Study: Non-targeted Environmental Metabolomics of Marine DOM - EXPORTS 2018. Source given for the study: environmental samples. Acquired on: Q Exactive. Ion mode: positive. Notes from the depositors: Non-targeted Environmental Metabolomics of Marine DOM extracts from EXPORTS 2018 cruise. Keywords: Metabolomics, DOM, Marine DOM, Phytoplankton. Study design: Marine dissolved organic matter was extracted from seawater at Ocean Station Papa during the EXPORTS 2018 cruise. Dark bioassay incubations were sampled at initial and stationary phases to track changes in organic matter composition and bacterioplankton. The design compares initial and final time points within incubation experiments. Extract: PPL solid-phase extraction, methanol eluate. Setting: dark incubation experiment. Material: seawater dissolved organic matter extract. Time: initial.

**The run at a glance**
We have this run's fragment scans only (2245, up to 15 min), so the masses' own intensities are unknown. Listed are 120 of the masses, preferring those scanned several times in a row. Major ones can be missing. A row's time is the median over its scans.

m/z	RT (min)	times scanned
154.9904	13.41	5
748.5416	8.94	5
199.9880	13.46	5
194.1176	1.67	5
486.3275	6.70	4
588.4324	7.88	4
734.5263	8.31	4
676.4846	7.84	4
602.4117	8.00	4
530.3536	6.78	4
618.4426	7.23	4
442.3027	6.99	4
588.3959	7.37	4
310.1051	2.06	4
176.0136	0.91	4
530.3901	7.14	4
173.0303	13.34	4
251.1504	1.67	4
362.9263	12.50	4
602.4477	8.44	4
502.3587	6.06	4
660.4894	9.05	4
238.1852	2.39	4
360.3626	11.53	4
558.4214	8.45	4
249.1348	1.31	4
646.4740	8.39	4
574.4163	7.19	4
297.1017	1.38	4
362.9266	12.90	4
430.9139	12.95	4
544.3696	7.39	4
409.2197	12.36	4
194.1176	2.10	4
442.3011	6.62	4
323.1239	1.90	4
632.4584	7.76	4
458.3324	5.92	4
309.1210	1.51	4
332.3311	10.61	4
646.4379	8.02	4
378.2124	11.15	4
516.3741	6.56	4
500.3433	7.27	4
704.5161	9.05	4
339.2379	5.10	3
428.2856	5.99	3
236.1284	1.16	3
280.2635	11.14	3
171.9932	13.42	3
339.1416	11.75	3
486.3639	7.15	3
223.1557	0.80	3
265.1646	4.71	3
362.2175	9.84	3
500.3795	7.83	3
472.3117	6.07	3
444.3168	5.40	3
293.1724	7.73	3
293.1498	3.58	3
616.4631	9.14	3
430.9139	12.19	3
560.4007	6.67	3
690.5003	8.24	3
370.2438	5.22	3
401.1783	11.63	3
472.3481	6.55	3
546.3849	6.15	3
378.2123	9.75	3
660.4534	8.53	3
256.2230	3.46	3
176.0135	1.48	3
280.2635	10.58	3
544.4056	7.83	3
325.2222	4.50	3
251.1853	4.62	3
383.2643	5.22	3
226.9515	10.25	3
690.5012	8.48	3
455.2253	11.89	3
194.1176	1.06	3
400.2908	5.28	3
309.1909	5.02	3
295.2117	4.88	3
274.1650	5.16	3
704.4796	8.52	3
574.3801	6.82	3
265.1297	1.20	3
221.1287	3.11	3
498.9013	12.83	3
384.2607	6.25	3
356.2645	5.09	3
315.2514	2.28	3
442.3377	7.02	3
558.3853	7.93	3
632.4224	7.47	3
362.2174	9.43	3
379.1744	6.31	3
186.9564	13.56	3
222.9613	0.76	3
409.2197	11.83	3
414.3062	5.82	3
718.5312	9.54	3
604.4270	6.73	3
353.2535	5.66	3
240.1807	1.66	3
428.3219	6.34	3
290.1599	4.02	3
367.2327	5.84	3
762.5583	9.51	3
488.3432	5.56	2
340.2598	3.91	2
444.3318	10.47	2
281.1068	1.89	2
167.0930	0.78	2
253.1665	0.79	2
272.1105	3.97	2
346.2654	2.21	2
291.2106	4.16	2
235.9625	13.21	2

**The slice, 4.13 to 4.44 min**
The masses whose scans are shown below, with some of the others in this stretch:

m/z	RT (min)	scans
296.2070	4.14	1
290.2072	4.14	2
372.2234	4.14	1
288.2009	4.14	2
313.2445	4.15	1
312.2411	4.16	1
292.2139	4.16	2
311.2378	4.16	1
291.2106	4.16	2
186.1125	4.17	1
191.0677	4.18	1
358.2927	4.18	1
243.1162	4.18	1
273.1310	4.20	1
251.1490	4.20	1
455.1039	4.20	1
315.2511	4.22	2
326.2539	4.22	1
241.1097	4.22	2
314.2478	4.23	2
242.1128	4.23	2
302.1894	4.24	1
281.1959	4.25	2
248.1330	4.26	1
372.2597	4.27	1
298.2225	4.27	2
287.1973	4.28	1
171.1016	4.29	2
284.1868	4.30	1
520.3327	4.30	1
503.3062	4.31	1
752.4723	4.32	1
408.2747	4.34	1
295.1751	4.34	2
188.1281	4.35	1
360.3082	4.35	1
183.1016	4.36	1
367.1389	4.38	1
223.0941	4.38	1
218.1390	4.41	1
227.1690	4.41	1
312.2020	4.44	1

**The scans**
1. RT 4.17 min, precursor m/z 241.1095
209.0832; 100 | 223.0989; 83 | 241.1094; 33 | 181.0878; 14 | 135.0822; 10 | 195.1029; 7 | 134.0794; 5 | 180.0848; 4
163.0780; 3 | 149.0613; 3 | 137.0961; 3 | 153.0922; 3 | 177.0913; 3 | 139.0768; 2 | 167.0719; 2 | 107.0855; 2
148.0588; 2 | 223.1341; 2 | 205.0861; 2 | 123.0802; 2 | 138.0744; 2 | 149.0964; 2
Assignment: Losses from the precursor: H2O to 223.0989, CH4O to 209.0832, C2H4O2 to 181.0878. Formula: undetermined. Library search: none.

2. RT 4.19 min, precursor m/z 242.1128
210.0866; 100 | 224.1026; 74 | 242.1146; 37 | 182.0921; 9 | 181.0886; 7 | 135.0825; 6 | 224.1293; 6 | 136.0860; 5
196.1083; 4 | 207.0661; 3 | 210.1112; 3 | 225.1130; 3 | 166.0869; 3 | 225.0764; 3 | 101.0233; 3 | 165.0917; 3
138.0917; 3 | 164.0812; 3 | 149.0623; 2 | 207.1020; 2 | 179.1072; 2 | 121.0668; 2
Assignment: Likely formula C10H15N3O4 ([M+H]+, ion C10H16N3O4+).
Assigned peaks: 182.0921: C8H12N3O2+ loss of C2H4O2; 196.1083: C9H14N3O2+ loss of CH2O2; 210.0866: C9H12N3O3+ loss of CH4O; 224.1026: C10H14N3O3+ loss of H2O; 242.1146: precursor

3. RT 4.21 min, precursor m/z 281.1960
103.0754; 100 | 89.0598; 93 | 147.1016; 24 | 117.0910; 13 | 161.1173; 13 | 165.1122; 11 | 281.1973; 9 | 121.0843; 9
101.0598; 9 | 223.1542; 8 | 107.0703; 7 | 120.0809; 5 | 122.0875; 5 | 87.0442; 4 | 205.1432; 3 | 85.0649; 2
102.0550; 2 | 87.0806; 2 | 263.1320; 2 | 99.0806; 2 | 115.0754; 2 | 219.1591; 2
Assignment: Likely formula C13H28O6 ([M+H]+, ion C13H29O6+). Class: Organooxygen compounds.
Assigned peaks: 87.0442: C4H7O2+; 89.0598: C4H9O2+; 101.0598: C5H9O2+; 103.0754: C5H11O2+; 107.0703: C4H11O3+; 117.0910: C6H13O2+; 147.1016: C7H15O3+; 161.1173: C8H17O3+; 165.1122: C7H17O4+; 223.1542: C10H23O5+ loss of C3H6O; 281.1973: precursor

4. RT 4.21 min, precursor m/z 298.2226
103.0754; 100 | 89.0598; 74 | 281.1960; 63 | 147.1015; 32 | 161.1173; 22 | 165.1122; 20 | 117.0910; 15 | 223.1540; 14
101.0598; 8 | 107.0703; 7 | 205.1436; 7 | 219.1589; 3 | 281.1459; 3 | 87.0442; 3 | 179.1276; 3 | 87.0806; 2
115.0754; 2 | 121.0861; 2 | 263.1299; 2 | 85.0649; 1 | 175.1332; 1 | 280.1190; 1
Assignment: Appears at about the same time as scan 3, and the two masses fit one molecule, C13H28O6, as [M+H]+ there and [M+NH4]+ here. So this ion is probably C13H32NO6+.
Possible structures for C13H28O6 [M+NH4]+ (probability): OCCCOCCCOCCCOCCOCCO (in silico) 9%; OCCCOCC(COCCCO)COCCCO 3%; COCCOCCCOCCOCCOCCOC (in silico) 3%; OCCCOCCCOCCOCCOCCCO (in silico) 3%; not listed 82%
Assigned peaks: 89.0598: C4H9O2+; 101.0598: C5H9O2+; 103.0754: C5H11O2+; 107.0703: C4H11O3+; 117.0910: C6H13O2+; 147.1015: C7H15O3+; 161.1173: C8H17O3+; 165.1122: C7H17O4+; 205.1436: C10H21O4+; 223.1540: C10H23O5+ loss of C3H9NO; 281.1960: C13H29O6+ loss of NH3

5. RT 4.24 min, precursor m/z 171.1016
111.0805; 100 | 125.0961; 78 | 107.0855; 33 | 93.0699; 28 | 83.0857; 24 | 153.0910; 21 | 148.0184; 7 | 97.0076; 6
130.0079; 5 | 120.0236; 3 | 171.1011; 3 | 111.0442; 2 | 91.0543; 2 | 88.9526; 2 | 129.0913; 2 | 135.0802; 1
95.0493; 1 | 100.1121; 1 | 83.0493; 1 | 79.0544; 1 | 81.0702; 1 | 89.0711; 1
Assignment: Ion formula C9H15O3+; adduct and structure open.
Assigned peaks: 83.0857: C6H11+ loss of C3H4O3; 93.0699: C7H9+ loss of C2H6O3; 107.0855: C8H11+ loss of CH2O2 + H2O; 111.0805: C7H11O+ loss of C2H4O2; 125.0961: C8H13O+ loss of CH2O2; 153.0910: C9H13O2+ loss of H2O; 171.1011: precursor

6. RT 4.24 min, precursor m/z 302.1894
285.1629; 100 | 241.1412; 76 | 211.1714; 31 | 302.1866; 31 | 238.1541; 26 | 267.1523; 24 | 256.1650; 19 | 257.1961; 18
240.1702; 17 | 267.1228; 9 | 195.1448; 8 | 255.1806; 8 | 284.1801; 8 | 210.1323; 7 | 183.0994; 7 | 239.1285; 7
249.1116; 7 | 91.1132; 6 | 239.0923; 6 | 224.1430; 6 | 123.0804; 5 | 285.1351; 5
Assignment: Losses from the precursor: NH3 to 285.1629, H2O + NH3 to 267.1523. Low-mass fragments fit 123.0804 C8H11O+. Formula: undetermined. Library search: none.

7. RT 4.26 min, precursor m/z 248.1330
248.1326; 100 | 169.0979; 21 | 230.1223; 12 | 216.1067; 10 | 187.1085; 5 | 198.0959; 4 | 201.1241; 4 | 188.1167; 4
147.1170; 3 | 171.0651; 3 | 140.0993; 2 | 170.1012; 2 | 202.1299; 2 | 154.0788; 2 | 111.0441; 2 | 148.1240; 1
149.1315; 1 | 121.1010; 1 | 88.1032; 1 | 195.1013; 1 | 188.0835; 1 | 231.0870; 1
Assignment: Losses from the precursor: H2O to 230.1223, CH4O to 216.1067. Formula: undetermined. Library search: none.

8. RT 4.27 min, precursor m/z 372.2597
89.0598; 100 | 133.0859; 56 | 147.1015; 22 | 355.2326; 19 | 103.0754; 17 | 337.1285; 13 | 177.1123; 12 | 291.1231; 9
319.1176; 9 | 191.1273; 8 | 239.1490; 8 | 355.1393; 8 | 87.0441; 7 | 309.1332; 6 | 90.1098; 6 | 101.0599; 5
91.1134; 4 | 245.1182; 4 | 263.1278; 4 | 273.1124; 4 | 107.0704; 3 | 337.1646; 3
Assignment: Likely formula C16H34O8 ([M+NH4]+, ion C16H38NO8+). Class: Organooxygen compounds.
Assigned peaks: 87.0441: C4H7O2+; 89.0598: C4H9O2+; 101.0599: C5H9O2+; 103.0754: C5H11O2+; 133.0859: C6H13O3+; 147.1015: C7H15O3+; 177.1123: C8H17O4+; 191.1273: C9H19O4+; 239.1490: C10H23O6+; 355.2326: C16H35O8+ loss of NH3

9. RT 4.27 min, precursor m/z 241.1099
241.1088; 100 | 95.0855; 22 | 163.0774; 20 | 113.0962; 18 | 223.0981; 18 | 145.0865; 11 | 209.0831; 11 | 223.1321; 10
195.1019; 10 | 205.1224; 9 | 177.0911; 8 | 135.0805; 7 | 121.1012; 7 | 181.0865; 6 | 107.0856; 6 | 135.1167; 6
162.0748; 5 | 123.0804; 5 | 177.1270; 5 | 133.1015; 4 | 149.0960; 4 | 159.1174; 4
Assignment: Losses from the precursor: CH4O to 209.0831. Low-mass fragments fit 149.0960 C10H13O+, 135.1167 C10H15+, 135.0805 C9H11O+, 133.1015 C10H13+, 123.0804 C8H11O+, 121.1012 C9H13+, 113.0962 C7H13O+, 107.0856 C8H11+, 95.0855 C7H11+. Formula: undetermined. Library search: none.

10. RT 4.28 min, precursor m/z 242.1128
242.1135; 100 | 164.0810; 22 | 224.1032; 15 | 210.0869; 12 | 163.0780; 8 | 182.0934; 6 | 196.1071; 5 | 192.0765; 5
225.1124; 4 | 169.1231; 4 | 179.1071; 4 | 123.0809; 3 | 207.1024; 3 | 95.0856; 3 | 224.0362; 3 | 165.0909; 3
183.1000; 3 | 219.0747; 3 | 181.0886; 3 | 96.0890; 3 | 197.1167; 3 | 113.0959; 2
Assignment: Tentative composition C10H16N3O4+. A better scan would help confirm this.
Assigned peaks: 95.0856: C7H11+; 113.0959: C7H13O+; 123.0809: C8H11O+; 164.0810: C8H10N3O+ loss of C2H6O3; 182.0934: C8H12N3O2+ loss of C2H4O2; 183.1000: C8H13N3O2+•; 192.0765: C9H10N3O2+; 197.1167: C9H15N3O2+•; 210.0869: C9H12N3O3+ loss of CH4O; 224.1032: C10H14N3O3+ loss of H2O; 242.1135: precursor

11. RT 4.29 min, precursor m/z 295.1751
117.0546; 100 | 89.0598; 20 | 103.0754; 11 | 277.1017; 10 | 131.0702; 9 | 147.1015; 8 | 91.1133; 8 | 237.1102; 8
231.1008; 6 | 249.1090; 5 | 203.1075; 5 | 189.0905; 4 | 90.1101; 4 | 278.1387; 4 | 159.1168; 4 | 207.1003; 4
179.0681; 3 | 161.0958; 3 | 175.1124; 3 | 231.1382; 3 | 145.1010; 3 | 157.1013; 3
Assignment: Likely formula C13H26O7 ([M+H]+, ion C13H27O7+). Class: Carboxylic acids and derivatives.
Possible structures for C13H26O7 [M+H]+ (probability): CCOCCOCCOCCOCCOCC(=O)OC 27%; not listed 73%
Assigned peaks: 89.0598: C4H9O2+; 103.0754: C5H11O2+; 117.0546: C5H9O3+; 131.0702: C6H11O3+; 147.1015: C7H15O3+

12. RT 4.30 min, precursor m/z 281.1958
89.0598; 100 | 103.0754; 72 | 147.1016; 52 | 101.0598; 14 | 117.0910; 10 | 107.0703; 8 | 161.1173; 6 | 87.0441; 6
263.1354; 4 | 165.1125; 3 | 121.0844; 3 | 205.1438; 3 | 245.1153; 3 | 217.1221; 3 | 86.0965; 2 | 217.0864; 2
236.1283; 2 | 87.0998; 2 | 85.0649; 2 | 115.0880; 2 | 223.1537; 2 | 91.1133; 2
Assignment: Likely formula C13H28O6 ([M+H]+, ion C13H29O6+). Class: Organooxygen compounds.
Assigned peaks: 87.0441: C4H7O2+; 89.0598: C4H9O2+; 101.0598: C5H9O2+; 103.0754: C5H11O2+; 107.0703: C4H11O3+; 117.0910: C6H13O2+; 147.1016: C7H15O3+; 161.1173: C8H17O3+

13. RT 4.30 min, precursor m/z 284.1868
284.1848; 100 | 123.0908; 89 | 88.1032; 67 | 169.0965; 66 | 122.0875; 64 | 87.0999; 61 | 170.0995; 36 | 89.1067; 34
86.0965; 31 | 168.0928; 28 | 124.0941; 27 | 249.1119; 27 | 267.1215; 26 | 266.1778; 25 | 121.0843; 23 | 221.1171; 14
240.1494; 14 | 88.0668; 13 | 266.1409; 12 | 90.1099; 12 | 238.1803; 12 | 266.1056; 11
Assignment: Losses from the precursor: CH2O2 to 238.1803. Low-mass fragments fit 86.0965 C5H12N+. Often a marker: 86.0965 (leucine or isoleucine immonium); isomers are possible. Formula: undetermined. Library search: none.

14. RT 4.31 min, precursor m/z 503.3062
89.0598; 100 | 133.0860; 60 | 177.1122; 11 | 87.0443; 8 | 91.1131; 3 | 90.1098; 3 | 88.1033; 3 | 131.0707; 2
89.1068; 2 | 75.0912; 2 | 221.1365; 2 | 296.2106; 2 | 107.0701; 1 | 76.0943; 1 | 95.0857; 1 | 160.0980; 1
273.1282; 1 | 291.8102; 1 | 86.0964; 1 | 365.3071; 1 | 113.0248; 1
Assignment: C22H46O12, seen as [M+H]+. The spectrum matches undecaethylene glycol, C(COCCOCCOCCOCCOCCOCCOCCOCCO)OCCOCCO (MSI level 2). Class: Organic oxygen compounds / Organooxygen compounds.
Assigned peaks: 87.0443: C4H7O2+; 89.0598: C4H9O2+ (piece *CCOCCO); 107.0701: C4H11O3+ (piece *OCCOCCO); 131.0707: C6H11O3+; 133.0860: C6H13O3+ (piece *CCOCCOCCO); 177.1122: C8H17O4+ (piece *CCOCCOCCOCCO)

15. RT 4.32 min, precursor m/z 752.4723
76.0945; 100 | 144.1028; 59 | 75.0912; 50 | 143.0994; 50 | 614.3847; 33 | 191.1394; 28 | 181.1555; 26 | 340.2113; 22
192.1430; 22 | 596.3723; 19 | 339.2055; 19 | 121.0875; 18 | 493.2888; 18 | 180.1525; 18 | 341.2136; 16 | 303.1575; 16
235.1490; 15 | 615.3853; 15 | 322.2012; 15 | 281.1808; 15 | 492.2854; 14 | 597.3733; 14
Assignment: Low-mass fragments fit 75.0912 C3H11N2+. Formula: undetermined. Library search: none.

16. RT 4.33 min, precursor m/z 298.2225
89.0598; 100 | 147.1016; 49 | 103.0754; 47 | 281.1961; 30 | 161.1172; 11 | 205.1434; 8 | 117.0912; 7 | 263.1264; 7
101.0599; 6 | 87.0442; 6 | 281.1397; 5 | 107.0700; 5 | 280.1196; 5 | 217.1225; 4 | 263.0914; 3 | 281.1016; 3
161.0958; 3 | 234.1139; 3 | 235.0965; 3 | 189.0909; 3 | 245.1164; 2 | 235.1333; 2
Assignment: Comes out with scan 3, and the two masses fit one molecule, C13H28O6, as [M+H]+ there and [M+NH4]+ here. The ion is then C13H32NO6+.
Possible structures for C13H28O6 [M+NH4]+ (probability): OCCCOCCCOCCCOCCOCCO (in silico) 9%; OCCCOCC(COCCCO)COCCCO 3%; COCCOCCCOCCOCCOCCOC (in silico) 3%; OCCCOCCCOCCOCCOCCCO (in silico) 3%; not listed 82%
Assigned peaks: 87.0442: C4H7O2+; 89.0598: C4H9O2+; 101.0599: C5H9O2+; 103.0754: C5H11O2+; 107.0700: C4H11O3+; 117.0912: C6H13O2+; 147.1016: C7H15O3+; 161.1172: C8H17O3+; 205.1434: C10H21O4+; 281.1961: C13H29O6+ loss of NH3

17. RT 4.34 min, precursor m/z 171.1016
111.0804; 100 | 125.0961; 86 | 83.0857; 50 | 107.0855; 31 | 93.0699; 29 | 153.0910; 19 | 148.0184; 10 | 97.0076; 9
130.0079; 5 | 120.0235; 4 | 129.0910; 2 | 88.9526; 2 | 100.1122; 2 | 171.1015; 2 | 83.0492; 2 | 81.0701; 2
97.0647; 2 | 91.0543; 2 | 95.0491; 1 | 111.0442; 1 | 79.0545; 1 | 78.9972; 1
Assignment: Ion formula C9H15O3+; adduct and structure open.
Assigned peaks: 83.0857: C6H11+ loss of C3H4O3; 93.0699: C7H9+ loss of C2H6O3; 107.0855: C8H11+ loss of CH2O2 + H2O; 111.0804: C7H11O+ loss of C2H4O2; 125.0961: C8H13O+ loss of CH2O2; 153.0910: C9H13O2+ loss of H2O; 171.1015: precursor

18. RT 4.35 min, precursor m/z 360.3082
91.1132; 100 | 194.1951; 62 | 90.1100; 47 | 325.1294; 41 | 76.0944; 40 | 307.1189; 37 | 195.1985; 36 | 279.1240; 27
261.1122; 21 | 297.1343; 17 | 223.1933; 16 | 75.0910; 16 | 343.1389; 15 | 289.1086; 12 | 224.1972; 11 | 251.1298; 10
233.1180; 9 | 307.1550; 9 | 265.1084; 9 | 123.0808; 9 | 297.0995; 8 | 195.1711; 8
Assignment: Low-mass fragments fit 123.0808 C8H11O+. Formula: undetermined. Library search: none.

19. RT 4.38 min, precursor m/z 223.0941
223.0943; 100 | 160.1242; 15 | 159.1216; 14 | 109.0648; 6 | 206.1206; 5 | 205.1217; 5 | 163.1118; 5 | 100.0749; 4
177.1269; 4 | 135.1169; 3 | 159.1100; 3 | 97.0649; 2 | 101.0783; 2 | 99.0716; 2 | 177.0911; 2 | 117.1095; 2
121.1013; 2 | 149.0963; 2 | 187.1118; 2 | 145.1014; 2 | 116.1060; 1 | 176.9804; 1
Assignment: Ion formula C10H16NaO4+; adduct and structure open. Another ion of the same compound would help confirm this.

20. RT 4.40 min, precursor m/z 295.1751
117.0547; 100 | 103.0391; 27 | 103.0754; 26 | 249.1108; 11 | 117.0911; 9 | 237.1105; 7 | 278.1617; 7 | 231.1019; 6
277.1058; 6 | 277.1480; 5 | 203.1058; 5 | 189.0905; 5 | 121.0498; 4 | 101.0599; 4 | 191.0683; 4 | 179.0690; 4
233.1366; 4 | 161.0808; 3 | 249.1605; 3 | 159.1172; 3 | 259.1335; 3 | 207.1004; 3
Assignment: Likely formula C13H26O7 ([M+H]+, ion C13H27O7+).
Assigned peaks: 103.0391: C4H7O3+; 103.0754: C5H11O2+; 117.0547: C5H9O3+; 117.0911: C6H13O2+

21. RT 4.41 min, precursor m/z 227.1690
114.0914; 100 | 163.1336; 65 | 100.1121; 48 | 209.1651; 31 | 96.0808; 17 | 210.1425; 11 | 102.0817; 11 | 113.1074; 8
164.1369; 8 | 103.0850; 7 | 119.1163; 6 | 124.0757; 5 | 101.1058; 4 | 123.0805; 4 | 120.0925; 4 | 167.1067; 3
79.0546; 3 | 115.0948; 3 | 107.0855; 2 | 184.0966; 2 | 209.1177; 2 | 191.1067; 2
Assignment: Losses from the precursor: NH3 to 210.1425. Formula: undetermined. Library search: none.

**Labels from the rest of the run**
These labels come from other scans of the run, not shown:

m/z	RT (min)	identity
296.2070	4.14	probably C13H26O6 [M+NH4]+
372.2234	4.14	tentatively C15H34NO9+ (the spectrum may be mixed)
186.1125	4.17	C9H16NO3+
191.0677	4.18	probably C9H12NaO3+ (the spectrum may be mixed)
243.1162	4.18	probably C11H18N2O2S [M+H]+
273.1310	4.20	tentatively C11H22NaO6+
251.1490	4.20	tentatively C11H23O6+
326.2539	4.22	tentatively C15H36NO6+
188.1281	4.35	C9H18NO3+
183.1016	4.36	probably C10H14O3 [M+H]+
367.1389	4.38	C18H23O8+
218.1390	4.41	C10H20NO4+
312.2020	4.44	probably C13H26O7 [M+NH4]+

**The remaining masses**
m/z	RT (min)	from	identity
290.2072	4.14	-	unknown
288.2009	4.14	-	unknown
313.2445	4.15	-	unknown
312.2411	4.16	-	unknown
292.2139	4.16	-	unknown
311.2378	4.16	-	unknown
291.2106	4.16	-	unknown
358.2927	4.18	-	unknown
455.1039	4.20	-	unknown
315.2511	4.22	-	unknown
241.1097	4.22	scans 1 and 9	unknown
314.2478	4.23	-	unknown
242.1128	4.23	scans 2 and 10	probably C10H15N3O4 [M+H]+
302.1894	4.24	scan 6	unknown
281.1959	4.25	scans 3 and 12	probably C13H28O6 [M+H]+
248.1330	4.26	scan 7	unknown
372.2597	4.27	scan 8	probably C16H34O8 [M+NH4]+
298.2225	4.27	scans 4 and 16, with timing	probably [M+NH4]+ of the molecule that gives 281.1959 (C13H28O6)
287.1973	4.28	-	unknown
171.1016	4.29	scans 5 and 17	C9H15O3+
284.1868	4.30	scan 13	unknown
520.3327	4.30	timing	probably [M+NH4]+ of the molecule that gives 503.3062 (putatively undecaethylene glycol), usually a lab contaminant
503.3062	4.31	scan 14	putatively undecaethylene glycol, C22H46O12 [M+H]+, usually a lab contaminant
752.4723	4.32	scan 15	unknown
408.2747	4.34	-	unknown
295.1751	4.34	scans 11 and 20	probably C13H26O7 [M+H]+
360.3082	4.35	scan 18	unknown
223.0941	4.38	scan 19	probably C10H16NaO4+
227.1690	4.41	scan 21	unknown

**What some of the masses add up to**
- At 4.25 min, 2 masses probably come from one molecule, C13H28O6: 281.1959 [M+H]+ and 298.2225 [M+NH4]+.
- At 4.31 min, 2 masses probably come from one molecule, putatively undecaethylene glycol (C22H46O12), usually a lab contaminant: 503.3062 [M+H]+ and 520.3327 [M+NH4]+.